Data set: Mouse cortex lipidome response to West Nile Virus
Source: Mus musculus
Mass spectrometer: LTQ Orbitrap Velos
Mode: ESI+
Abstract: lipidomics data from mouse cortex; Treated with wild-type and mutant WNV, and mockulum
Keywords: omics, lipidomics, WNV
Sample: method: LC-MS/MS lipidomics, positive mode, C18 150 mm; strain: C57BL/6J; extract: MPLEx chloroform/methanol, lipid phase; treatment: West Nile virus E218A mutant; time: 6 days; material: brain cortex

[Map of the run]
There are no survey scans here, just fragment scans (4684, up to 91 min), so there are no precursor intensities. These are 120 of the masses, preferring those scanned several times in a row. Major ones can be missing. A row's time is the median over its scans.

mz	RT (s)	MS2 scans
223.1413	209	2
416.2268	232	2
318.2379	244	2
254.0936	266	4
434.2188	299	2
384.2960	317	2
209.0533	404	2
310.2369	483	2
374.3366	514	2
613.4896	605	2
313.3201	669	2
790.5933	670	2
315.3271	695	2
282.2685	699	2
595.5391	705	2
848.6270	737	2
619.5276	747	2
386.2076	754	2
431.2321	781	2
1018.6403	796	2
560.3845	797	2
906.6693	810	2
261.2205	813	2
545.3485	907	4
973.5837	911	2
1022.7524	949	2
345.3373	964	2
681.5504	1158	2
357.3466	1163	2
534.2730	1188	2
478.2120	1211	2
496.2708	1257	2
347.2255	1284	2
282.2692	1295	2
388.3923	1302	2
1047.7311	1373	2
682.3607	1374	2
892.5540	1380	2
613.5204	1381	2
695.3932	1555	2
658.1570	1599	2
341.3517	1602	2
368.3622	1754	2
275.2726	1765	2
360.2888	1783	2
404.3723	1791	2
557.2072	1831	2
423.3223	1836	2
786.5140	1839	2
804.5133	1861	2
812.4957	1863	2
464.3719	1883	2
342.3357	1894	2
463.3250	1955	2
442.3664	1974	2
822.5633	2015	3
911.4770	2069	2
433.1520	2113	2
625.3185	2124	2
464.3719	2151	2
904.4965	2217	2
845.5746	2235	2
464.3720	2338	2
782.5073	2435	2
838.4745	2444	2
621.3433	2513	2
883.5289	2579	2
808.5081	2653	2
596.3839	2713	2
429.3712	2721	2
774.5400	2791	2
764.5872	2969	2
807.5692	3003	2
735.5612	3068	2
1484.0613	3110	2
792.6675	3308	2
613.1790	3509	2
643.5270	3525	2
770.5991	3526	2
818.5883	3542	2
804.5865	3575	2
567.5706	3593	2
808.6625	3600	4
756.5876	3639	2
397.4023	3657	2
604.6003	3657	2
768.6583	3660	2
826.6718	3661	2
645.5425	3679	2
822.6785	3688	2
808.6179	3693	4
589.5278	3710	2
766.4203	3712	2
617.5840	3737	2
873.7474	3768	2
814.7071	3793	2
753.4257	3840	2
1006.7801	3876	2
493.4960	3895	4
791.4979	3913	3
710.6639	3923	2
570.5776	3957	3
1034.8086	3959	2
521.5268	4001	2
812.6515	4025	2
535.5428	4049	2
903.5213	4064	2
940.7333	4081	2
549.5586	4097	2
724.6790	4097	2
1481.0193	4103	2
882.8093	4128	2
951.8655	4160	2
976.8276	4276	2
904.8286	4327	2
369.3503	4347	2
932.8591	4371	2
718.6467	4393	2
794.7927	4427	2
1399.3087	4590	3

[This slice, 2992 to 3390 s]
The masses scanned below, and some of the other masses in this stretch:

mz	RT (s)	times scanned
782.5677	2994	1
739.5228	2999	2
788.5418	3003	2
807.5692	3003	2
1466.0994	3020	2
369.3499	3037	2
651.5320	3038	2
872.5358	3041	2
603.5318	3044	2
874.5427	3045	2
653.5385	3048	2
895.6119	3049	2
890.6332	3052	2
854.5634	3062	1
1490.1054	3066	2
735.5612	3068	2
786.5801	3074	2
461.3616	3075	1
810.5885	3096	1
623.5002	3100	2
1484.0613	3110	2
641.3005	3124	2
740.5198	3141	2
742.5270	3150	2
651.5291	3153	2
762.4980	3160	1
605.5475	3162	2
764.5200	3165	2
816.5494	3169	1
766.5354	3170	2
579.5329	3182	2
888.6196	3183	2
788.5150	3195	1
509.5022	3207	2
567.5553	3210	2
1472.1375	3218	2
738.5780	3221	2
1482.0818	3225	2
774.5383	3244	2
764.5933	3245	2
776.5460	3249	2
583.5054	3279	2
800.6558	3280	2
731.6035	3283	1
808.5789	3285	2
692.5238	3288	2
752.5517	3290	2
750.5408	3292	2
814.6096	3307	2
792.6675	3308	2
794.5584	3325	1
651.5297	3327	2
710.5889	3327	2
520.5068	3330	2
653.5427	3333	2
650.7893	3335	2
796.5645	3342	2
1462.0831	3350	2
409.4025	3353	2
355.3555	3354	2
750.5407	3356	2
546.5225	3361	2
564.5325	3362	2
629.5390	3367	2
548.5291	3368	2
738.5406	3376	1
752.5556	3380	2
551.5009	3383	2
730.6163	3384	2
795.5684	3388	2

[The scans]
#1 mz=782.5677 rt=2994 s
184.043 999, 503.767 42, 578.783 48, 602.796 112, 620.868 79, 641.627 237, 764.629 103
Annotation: Best ion formula, uncertain: C44H81NO8P+. Class: Glycerophospholipids.

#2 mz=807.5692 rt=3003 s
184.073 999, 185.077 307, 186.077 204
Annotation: Tentatively the lipid PC 38:6 (C46H80NO8P, [M+H]+). What was isolated is the M+1 isotope of that ion.

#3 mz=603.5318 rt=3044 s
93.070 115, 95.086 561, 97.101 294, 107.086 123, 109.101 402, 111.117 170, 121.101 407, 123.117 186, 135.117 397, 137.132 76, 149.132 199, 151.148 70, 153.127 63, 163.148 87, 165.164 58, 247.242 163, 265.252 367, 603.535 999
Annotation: Composition C39H71O4+; not identified further. Class: Glycerolipids.
Peak formulas, by exact mass: 93.070 C7H9+ | 95.086 C7H11+ | 97.101 C7H13+ | 107.086 C8H11+ | 109.101 C8H13+ | 111.117 C8H15+ | 121.101 C9H13+ | 123.117 C9H15+ | 135.117 C10H15+ | 137.132 C10H17+ | 149.132 C11H17+ | 151.148 C11H19+ | 153.127 C10H17O+ | 163.148 C12H19+ | 165.164 C12H21+ | 247.242 C18H31+ | 265.252 C18H33O+ | 603.535 precursor

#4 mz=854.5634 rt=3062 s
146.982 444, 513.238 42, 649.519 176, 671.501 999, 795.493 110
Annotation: Likely formula C48H82NO8P ([M+Na]+, ion C48H82NNaO8P+). Class: Glycerophospholipids.
Peak formulas, by exact mass: 146.982 C2H5NaO4P+ | 513.238 C27H39NaO6P+ | 795.493 C45H73NaO8P+ (loss of C3H9N)

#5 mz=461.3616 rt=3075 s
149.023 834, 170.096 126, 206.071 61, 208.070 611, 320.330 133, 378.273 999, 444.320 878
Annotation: Composition C29H49O4+; not identified further.

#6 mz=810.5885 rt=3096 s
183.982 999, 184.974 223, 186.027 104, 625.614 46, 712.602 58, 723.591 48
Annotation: Best ion formula, uncertain: C46H83NO8P+. What was isolated is the M+2 isotope of that ion.

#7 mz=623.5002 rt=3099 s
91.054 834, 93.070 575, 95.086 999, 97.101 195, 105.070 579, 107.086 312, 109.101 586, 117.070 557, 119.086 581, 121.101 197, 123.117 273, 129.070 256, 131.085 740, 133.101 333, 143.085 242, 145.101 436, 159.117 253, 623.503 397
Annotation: Composition C41H67O4+; not identified further. Class: Glycerolipids.
Peak formulas, by exact mass: 91.054 C7H7+ | 93.070 C7H9+ | 95.086 C7H11+ | 97.101 C7H13+ | 105.070 C8H9+ | 107.086 C8H11+ | 109.101 C8H13+ | 117.070 C9H9+ | 119.086 C9H11+ | 121.101 C9H13+ | 123.117 C9H15+ | 129.070 C10H9+ | 131.085 C10H11+ | 133.101 C10H13+ | 143.085 C11H11+ | 145.101 C11H13+ | 159.117 C12H15+ | 623.503 precursor

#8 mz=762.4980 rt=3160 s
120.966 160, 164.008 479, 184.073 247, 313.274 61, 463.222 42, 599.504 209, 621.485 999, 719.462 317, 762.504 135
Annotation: Composition C41H74NNaO8P+; not identified further. Class: Glycerophospholipids.
Peak formulas, by exact mass: 164.008 C2H8NNaO4P+ | 313.274 C19H37O3+ | 463.222 C23H37NaO6P+ | 719.462 C39H69NaO8P+ (loss of C2H5N) | 762.504 precursor

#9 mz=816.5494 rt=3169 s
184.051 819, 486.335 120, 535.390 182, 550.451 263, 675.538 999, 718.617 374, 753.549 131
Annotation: Fragments are those of a phosphatidylethanolamine. Mass fits PE 42:8, C47H78NO8P, as [M+H]+.
Peak formulas, by exact mass: 486.335 C26H49NO5P+ | 535.390 C32H56O4P+ | 675.538 C41H74NO4P+• | 753.549 C46H76NO5P+•

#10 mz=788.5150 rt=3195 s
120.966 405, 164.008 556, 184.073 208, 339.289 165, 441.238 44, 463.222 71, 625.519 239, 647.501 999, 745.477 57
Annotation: Best ion formula, uncertain: C43H76NNaO8P+. Class: Glycerophospholipids.
Peak formulas, by exact mass: 164.008 C2H8NNaO4P+ | 339.289 C21H39O3+ | 745.477 C41H71NaO8P+ (loss of C2H5N)

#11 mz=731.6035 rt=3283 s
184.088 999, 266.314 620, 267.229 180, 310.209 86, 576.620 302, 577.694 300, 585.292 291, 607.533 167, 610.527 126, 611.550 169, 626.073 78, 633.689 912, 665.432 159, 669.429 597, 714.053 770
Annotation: Best ion formula, uncertain: C41H84N2O6P+.

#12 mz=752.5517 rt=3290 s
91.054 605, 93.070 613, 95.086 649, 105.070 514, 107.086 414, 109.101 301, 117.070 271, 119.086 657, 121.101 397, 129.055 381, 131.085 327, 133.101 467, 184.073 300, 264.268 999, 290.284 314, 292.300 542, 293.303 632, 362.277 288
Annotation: Low-mass fragments fit 133.101 C10H13+, 131.085 C10H11+, 129.055 C6H9O3+, 121.101 C9H13+, 119.086 C9H11+, 117.070 C9H9+, 109.101 C8H13+, 107.086 C8H11+, 105.070 C8H9+, 95.086 C7H11+, 93.070 C7H9+, 91.054 C7H7+. Possible markers: 91.054 (benzyl or tropylium). No confident formula. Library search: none.

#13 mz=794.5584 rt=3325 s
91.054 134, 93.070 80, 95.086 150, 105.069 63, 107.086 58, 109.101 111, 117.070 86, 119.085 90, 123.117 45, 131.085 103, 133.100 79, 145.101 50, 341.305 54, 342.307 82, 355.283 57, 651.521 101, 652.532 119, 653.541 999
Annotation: Losses from the precursor: C2H8NO4P to 653.541. Low-mass fragments fit 145.101 C11H13+, 133.100 C10H13+, 131.085 C10H11+, 119.085 C9H11+, 117.070 C9H9+, 109.101 C8H13+, 107.086 C8H11+, 105.069 C8H9+, 95.086 C7H11+, 93.070 C7H9+, 91.054 C7H7+. No confident formula. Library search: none.

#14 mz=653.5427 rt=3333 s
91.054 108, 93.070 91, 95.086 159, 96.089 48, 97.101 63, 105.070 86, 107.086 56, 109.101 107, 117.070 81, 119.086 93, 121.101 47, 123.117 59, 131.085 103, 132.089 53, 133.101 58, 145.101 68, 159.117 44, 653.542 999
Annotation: Low-mass fragments fit 159.117 C12H15+, 145.101 C11H13+, 133.101 C10H13+, 131.085 C10H11+, 123.117 C9H15+, 121.101 C9H13+, 119.086 C9H11+, 117.070 C9H9+, 109.101 C8H13+, 107.086 C8H11+, 105.070 C8H9+, 97.101 C7H13+, 95.086 C7H11+, 93.070 C7H9+, 91.054 C7H7+. Possible markers: 91.054 (benzyl or tropylium). Formula candidates: C38H73N2O6+, score 0.21. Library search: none.

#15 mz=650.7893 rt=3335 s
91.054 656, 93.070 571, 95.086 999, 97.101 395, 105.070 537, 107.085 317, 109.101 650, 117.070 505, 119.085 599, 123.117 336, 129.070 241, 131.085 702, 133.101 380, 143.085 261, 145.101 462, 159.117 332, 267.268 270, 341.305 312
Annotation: Low-mass fragments fit 159.117 C12H15+, 145.101 C11H13+, 143.085 C11H11+, 133.101 C10H13+, 131.085 C10H11+, 129.070 C10H9+, 123.117 C9H15+, 119.085 C9H11+, 117.070 C9H9+, 109.101 C8H13+, 107.085 C8H11+, 105.070 C8H9+, 97.101 C7H13+, 95.086 C7H11+, 93.070 C7H9+, 91.054 C7H7+. Possible markers: 91.054 (benzyl or tropylium). No confident formula. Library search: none.

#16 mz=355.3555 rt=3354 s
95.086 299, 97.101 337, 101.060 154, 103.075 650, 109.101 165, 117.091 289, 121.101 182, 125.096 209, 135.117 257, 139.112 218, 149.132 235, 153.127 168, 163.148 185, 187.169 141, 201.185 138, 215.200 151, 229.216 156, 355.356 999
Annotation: Composition C23H47O2+; not identified further. Class: Fatty Acyls.
Peak formulas, by exact mass: 95.086 C7H11+ | 97.101 C7H13+ | 101.060 C5H9O2+ | 103.075 C5H11O2+ | 109.101 C8H13+ | 117.091 C6H13O2+ | 121.101 C9H13+ | 125.096 C8H13O+ | 135.117 C10H15+ | 139.112 C9H15O+ | 149.132 C11H17+ | 153.127 C10H17O+ | 163.148 C12H19+ | 187.169 C11H23O2+ | 201.185 C12H25O2+ | 215.200 C13H27O2+ | 229.216 C14H29O2+ | 355.356 precursor

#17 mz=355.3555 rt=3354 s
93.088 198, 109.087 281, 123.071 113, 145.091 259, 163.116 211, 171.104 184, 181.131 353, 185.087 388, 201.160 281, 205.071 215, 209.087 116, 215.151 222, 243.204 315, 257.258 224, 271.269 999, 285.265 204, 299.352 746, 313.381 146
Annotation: Composition C23H47O2+; not identified further. This scan alone may not settle the call. Some main peaks are unassigned, so the spectrum may be mixed.

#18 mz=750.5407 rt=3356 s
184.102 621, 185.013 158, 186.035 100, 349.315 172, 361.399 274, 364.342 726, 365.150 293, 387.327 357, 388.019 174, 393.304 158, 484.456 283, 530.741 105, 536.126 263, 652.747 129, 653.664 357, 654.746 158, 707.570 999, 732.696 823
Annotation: Composition C43H77NO7P+; not identified further. This scan alone may not settle the call.

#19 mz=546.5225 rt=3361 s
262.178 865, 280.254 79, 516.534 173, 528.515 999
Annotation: Best ion formula, uncertain: C36H68NO2+.

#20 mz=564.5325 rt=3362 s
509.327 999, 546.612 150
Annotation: Composition C36H70NO3+; not identified further. This scan alone may not settle the call. Some main peaks are unassigned, so the spectrum may be mixed.

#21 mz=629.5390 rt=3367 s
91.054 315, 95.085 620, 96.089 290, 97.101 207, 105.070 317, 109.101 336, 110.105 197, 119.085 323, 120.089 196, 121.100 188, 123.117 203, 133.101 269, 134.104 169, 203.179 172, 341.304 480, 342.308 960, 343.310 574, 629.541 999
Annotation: Low-mass fragments fit 133.101 C10H13+, 123.117 C9H15+, 121.100 C9H13+, 119.085 C9H11+, 109.101 C8H13+, 105.070 C8H9+, 97.101 C7H13+, 95.085 C7H11+, 91.054 C7H7+. Possible markers: 91.054 (benzyl or tropylium). No confident formula. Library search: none.

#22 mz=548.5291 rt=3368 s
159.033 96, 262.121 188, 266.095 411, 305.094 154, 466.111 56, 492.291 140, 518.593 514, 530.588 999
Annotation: Best ion formula, uncertain: C36H68NO2+. What was isolated is the M+2 isotope of that ion.

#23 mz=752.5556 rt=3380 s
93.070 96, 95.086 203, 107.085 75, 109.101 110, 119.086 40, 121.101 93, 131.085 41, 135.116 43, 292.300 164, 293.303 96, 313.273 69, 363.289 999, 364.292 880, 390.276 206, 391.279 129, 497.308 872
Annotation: Composition C43H79NO7P+; not identified further.

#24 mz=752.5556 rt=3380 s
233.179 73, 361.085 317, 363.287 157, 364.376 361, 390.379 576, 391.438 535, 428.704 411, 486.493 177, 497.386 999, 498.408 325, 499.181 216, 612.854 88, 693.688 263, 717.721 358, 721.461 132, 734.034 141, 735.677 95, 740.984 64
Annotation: Best ion formula, uncertain: C43H79NO7P+.

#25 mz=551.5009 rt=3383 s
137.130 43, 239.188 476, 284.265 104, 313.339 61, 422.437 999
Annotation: Best ion formula, uncertain: C35H67O4+. This scan alone may not settle the call.

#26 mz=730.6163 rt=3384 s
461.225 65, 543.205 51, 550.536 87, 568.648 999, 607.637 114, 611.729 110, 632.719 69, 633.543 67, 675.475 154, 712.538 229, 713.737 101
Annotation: Composition C42H84NO8+; not identified further. This scan alone may not settle the call.

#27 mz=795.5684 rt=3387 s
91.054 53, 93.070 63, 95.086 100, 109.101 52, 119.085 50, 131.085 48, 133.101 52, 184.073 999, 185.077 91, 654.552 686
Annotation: Losses from the precursor: C2H8NO4P to 654.552. Low-mass fragments fit 133.101 C10H13+, 119.085 C9H11+, 109.101 C8H13+, 95.086 C7H11+, 93.070 C7H9+, 91.054 C7H7+. No confident formula. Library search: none.

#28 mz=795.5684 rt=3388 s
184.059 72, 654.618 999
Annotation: Best ion formula, uncertain: C45H81NO8P+. What was isolated is the M+1 isotope of that ion.

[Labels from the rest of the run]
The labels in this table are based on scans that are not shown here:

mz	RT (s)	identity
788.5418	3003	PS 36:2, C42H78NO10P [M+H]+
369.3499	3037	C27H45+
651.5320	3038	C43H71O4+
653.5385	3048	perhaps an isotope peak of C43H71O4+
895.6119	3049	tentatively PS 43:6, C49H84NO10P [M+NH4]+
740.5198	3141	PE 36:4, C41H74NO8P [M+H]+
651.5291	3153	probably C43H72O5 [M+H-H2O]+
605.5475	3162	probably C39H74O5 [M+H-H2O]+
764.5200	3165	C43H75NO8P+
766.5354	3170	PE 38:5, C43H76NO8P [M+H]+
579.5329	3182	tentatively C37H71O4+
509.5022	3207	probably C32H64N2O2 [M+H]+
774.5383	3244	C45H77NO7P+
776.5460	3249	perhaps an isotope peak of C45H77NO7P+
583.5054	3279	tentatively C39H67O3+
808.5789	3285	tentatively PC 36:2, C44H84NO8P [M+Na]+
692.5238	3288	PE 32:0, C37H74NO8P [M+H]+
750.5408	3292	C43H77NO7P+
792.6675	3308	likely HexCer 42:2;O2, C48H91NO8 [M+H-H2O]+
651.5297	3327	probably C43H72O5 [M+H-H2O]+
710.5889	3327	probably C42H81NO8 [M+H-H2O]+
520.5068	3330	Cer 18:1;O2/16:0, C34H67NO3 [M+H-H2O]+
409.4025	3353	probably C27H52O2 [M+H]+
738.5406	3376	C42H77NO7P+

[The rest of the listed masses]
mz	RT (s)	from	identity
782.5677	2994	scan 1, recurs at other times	tentatively C44H81NO8P+ (perhaps background, or a peak's tail)
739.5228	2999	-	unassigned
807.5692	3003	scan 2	perhaps an isotope peak of C46H81NO8P+
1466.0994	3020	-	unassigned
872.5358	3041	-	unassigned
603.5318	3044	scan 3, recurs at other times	C39H71O4+ (perhaps background, or a peak's tail)
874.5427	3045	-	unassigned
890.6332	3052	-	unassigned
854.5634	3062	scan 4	probably C48H82NO8P [M+Na]+
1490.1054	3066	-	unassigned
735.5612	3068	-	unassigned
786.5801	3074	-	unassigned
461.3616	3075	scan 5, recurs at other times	probably C29H49O4+ (perhaps background, or a peak's tail)
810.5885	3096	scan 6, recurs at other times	perhaps an isotope peak of C46H83NO8P+ (perhaps background, or a peak's tail)
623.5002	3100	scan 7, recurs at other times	C41H67O4+ (perhaps background, or a peak's tail)
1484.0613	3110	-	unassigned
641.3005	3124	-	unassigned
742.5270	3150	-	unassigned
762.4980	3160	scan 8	C41H74NNaO8P+
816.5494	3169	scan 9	PE 42:8, C47H78NO8P [M+H]+
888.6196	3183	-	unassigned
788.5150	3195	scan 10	tentatively C43H76NNaO8P+
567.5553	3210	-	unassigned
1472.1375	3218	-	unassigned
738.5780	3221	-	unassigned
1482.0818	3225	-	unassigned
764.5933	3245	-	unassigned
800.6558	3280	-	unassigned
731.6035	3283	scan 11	tentatively C41H84N2O6P+
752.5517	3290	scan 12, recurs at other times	unassigned (perhaps background, or a peak's tail)
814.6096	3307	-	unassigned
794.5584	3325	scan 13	unassigned
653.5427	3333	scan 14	unassigned
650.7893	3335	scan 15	unassigned
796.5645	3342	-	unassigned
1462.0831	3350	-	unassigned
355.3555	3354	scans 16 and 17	C23H47O2+
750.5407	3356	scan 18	probably C43H77NO7P+
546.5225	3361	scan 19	tentatively C36H68NO2+
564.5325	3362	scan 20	probably C36H70NO3+ (the spectrum may be mixed)
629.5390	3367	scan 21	unassigned
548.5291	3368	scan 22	perhaps an isotope peak of C36H68NO2+
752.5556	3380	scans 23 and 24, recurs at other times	probably C43H79NO7P+ (perhaps background, or a peak's tail)
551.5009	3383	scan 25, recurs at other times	tentatively C35H67O4+ (perhaps background, or a peak's tail)
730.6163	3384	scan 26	probably C42H84NO8+
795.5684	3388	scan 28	perhaps an isotope peak of C45H81NO8P+